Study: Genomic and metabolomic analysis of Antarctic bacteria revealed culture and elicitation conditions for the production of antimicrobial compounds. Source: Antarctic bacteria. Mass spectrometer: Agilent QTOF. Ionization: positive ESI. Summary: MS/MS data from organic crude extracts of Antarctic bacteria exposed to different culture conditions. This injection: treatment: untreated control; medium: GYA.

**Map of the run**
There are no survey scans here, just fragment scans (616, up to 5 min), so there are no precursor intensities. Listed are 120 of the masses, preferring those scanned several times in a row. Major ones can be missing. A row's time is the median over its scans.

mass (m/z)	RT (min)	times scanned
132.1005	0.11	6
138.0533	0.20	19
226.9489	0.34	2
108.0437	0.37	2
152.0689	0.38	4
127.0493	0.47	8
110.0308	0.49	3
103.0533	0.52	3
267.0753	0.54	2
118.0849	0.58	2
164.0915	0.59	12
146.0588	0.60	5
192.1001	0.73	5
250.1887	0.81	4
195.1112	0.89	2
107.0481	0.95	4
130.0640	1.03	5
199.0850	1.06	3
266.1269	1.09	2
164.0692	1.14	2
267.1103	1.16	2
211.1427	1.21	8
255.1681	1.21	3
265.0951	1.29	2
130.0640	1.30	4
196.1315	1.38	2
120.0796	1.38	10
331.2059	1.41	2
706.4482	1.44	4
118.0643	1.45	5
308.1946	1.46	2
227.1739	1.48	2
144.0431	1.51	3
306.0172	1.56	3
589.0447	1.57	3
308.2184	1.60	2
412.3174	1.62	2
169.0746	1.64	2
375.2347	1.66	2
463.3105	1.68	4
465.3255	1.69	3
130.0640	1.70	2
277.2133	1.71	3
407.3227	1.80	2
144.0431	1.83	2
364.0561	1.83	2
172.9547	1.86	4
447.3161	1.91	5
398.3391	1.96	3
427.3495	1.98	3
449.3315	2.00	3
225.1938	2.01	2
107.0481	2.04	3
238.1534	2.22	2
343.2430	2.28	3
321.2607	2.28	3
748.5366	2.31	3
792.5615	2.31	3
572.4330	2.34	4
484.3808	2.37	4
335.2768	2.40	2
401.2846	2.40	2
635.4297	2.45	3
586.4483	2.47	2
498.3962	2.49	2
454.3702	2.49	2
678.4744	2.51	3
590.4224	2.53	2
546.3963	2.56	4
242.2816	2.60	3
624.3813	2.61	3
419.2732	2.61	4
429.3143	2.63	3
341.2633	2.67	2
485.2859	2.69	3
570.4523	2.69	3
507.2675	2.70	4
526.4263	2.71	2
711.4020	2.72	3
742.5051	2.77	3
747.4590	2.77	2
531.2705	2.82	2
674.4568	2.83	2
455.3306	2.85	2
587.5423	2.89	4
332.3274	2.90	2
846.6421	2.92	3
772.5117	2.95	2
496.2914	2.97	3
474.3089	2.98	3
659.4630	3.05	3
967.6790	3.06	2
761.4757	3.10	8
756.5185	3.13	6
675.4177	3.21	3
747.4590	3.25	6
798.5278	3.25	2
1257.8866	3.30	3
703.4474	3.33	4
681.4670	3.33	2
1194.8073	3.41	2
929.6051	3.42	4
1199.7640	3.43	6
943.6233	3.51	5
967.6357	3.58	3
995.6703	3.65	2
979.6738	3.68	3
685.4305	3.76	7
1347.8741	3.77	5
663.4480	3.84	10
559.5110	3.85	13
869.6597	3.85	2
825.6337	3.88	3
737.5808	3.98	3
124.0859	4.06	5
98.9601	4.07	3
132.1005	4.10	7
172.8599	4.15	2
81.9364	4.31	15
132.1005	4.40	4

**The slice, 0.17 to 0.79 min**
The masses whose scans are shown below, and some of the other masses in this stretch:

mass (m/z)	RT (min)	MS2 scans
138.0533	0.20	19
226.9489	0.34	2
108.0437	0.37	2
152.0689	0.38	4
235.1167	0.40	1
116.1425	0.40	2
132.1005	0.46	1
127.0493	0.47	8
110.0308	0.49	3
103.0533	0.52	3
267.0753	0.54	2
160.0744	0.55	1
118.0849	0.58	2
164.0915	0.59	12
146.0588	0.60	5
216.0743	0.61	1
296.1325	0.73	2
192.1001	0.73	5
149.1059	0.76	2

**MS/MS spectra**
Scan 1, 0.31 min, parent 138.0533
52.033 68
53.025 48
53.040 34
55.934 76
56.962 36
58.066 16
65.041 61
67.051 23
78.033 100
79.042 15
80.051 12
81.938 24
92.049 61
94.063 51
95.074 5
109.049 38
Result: The ion is C7H8NO2+. A better scan would help confirm this. Much of the strong signal is not assigned to this ion.

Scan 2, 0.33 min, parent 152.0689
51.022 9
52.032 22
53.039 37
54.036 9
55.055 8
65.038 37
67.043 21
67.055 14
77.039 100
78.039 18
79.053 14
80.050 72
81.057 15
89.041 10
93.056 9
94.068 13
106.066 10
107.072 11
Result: Ion C8H10NO2+, likely [M+H]+ of C8H9NO2; structure open. (p = 0.71).
Assigned peaks: 106.066 C7H8N+ loss of CH2O2 | 80.050 C5H6N+ loss of C3H4O2 | 79.053 C6H7+ loss of C2H3NO2 | 77.039 C6H5+ loss of C2H5NO2 | 67.055 C5H7+ loss of C3H3NO2 | 65.038 C5H5+ loss of C3H5NO2 | 55.055 C4H7+ loss of C4H3NO2 | 53.039 C4H5+ loss of C4H5NO2 | 51.022 C4H3+ loss of C4H7NO2

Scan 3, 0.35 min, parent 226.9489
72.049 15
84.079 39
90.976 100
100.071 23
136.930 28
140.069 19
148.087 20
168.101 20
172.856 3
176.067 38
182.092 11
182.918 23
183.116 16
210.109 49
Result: Reads as salt cluster ion. A better scan would help confirm this. (p = 0.95)

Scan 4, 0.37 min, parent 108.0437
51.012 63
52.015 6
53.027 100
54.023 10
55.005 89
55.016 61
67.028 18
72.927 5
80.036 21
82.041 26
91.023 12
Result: Best ion formula, uncertain: C6H6NO+. A better scan would help confirm this. (p = 0.84)

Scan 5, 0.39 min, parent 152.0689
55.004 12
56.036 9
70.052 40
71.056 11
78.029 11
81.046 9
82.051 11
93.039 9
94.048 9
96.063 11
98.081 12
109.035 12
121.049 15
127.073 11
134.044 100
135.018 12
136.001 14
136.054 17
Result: Best ion formula, uncertain: C8H10NO2+. A better scan would help confirm this. Much of the strong signal is not assigned to this ion.

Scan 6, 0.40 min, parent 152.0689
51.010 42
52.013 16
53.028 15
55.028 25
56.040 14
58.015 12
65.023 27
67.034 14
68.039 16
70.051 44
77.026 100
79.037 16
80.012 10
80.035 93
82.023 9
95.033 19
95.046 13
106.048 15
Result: Best ion formula, uncertain: C8H10NO2+. A better scan would help confirm this. Much of the strong signal is not assigned to this ion.

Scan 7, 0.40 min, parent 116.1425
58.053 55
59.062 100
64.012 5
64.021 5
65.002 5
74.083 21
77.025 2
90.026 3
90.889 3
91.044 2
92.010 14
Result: Best ion formula, uncertain: C7H18N+. A better scan would help confirm this. Much of the strong signal is not assigned to this ion.

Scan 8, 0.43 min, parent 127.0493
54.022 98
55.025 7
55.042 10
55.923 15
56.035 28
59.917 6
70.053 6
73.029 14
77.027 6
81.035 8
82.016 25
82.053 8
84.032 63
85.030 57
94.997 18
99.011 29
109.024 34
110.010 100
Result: Best ion formula, uncertain: C5H7N2O2+. A better scan would help confirm this.

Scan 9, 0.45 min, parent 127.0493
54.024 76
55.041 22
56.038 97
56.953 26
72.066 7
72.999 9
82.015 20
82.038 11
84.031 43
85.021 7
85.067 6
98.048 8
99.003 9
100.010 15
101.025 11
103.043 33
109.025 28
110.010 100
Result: The ion is C5H7N2O2+. A better scan would help confirm this.

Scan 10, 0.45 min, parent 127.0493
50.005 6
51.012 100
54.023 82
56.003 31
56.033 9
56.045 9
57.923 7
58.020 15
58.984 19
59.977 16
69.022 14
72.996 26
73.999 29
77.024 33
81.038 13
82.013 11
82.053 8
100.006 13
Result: The ion is C5H7N2O2+. A better scan would help confirm this. Much of the strong signal is not assigned to this ion.

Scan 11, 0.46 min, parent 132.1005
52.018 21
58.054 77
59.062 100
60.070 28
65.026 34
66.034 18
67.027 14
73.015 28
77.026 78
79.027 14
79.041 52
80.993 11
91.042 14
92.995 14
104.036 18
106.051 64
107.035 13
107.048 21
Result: Best ion formula, uncertain: C6H14NO2+. A better scan would help confirm this. Much of the strong signal is not assigned to this ion.

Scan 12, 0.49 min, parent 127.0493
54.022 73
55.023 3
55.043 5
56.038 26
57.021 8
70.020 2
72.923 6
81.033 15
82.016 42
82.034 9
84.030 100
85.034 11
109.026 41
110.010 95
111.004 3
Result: Ion C5H7N2O2+, likely [M+H]+ of C5H6N2O2; structure open. A better scan would help confirm this. (p = 0.79)

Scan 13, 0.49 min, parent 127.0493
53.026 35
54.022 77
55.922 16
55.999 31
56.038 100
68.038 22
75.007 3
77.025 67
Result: Best ion formula, uncertain: C5H7N2O2+. (p = 0.69).
Structure candidates for C5H6N2O2 [M+H]+, most likely first: 6-methoxy-1-oxidopyridazin-1-ium, COc1cccn[n+]1[O-]: 11% | 4,5-dihydropyrimidine-2-carboxylic acid, O=C(O)C1=NCCC=N1: 4% | something else: 85%

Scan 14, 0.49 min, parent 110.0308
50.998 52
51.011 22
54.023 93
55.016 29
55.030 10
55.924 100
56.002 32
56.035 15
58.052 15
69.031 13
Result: No confident match or formula.

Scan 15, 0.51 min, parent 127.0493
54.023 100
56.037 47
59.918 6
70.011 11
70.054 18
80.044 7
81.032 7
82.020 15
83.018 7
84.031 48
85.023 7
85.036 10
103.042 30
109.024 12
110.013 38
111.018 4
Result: The ion is C5H7N2O2+. A better scan would help confirm this. Much of the strong signal is not assigned to this ion.

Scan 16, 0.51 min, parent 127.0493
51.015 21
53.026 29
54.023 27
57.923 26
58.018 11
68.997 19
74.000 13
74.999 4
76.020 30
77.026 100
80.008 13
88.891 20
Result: Best ion formula, uncertain: C5H7N2O2+. A better scan would help confirm this.

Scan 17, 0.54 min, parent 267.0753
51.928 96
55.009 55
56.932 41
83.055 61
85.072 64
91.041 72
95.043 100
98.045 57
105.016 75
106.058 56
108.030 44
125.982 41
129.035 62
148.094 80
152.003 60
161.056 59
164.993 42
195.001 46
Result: Best ion formula, uncertain: C10H16N2NaO3S+. A better scan would help confirm this. Much of the strong signal is not assigned to this ion.

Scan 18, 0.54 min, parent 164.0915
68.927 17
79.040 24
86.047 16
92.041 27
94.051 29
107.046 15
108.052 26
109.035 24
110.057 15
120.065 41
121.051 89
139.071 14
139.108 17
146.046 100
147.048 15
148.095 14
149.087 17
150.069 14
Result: Best ion formula, uncertain: C7H10N5+. A better scan would help confirm this.

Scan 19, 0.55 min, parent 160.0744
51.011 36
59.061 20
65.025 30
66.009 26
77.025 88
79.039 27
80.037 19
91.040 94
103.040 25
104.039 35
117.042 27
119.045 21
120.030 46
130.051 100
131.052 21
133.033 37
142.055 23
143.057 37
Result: Best ion formula, uncertain: C10H10NO+. A better scan would help confirm this. Much of the strong signal is not assigned to this ion.

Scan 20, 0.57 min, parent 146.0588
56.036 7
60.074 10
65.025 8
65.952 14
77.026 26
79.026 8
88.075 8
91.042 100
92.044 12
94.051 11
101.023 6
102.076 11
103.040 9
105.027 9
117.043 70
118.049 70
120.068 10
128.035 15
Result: Best ion formula, uncertain: C9H8NO+. A better scan would help confirm this.

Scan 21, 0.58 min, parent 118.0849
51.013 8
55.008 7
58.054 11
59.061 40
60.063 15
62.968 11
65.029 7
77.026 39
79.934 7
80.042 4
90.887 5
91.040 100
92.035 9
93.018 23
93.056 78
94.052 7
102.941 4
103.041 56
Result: The ion is C5H12NO2+. A better scan would help confirm this. Much of the strong signal is not assigned to this ion.

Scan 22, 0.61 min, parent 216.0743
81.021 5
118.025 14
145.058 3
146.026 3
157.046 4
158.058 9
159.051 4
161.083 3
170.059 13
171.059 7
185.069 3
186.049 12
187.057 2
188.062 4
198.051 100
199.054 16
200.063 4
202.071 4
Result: Best ion formula, uncertain: C11H10N3O2+. A better scan would help confirm this. Much of the strong signal is not assigned to this ion.

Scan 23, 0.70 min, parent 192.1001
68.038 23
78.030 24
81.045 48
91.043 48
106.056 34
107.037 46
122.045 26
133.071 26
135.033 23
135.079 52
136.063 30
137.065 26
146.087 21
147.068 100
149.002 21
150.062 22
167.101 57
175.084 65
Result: No annotation.

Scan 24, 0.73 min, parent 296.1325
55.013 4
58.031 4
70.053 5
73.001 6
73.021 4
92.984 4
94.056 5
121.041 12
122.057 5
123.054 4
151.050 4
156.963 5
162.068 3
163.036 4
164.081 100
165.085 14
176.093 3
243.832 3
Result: Ion C12H18N5O4+, likely [M+H]+ of C12H17N5O4; structure open. A better scan would help confirm this. (p = 0.84).
Structure candidates for C12H17N5O4 [M+H]+, most likely first: N6,N6-Dimethyladenosine, CN(C)c1ncnc2c1ncn2C1OC(CO)C(O)C1O: 8% | 2-[6-(dimethylamino)purin-9-yl]oxane-3,4,5-triol, CN(C)c1ncnc2c1ncn2C1OCC(O)C(O)C1O: 3% | something else: 89%
Assigned peaks: 164.081 C8H10N3O+ loss of C4H8N2O3 | 151.050 C7H7N2O2+ loss of C5H11N3O2 | 121.041 C6H5N2O+ loss of C6H13N3O3

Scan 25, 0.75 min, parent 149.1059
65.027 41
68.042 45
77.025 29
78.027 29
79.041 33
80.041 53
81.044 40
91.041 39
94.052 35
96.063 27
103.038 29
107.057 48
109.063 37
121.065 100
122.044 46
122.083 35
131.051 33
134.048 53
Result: Best ion formula, uncertain: C9H13N2+. A better scan would help confirm this.

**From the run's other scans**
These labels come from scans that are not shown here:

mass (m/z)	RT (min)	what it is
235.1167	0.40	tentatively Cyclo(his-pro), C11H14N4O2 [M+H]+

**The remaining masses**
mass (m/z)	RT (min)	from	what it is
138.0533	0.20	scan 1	probably C7H8NO2+ (the spectrum may be mixed)
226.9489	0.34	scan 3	probably a salt cluster ion
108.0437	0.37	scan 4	tentatively C6H6NO+
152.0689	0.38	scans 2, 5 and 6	probably C8H9NO2 [M+H]+
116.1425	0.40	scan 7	tentatively C7H18N+ (the spectrum may be mixed)
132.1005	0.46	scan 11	tentatively C6H14NO2+ (the spectrum may be mixed)
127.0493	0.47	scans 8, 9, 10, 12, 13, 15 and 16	probably C5H6N2O2 [M+H]+
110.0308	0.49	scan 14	unlabelled
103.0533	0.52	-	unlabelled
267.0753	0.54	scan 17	tentatively C10H16N2NaO3S+ (the spectrum may be mixed)
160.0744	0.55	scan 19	tentatively C10H10NO+ (the spectrum may be mixed)
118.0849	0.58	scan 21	probably C5H12NO2+ (the spectrum may be mixed)
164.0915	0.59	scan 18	tentatively C7H10N5+
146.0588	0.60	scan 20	tentatively C9H8NO+
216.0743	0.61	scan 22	tentatively C11H10N3O2+ (the spectrum may be mixed)
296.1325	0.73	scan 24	probably C12H17N5O4 [M+H]+
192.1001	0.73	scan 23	unlabelled
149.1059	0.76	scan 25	tentatively C9H13N2+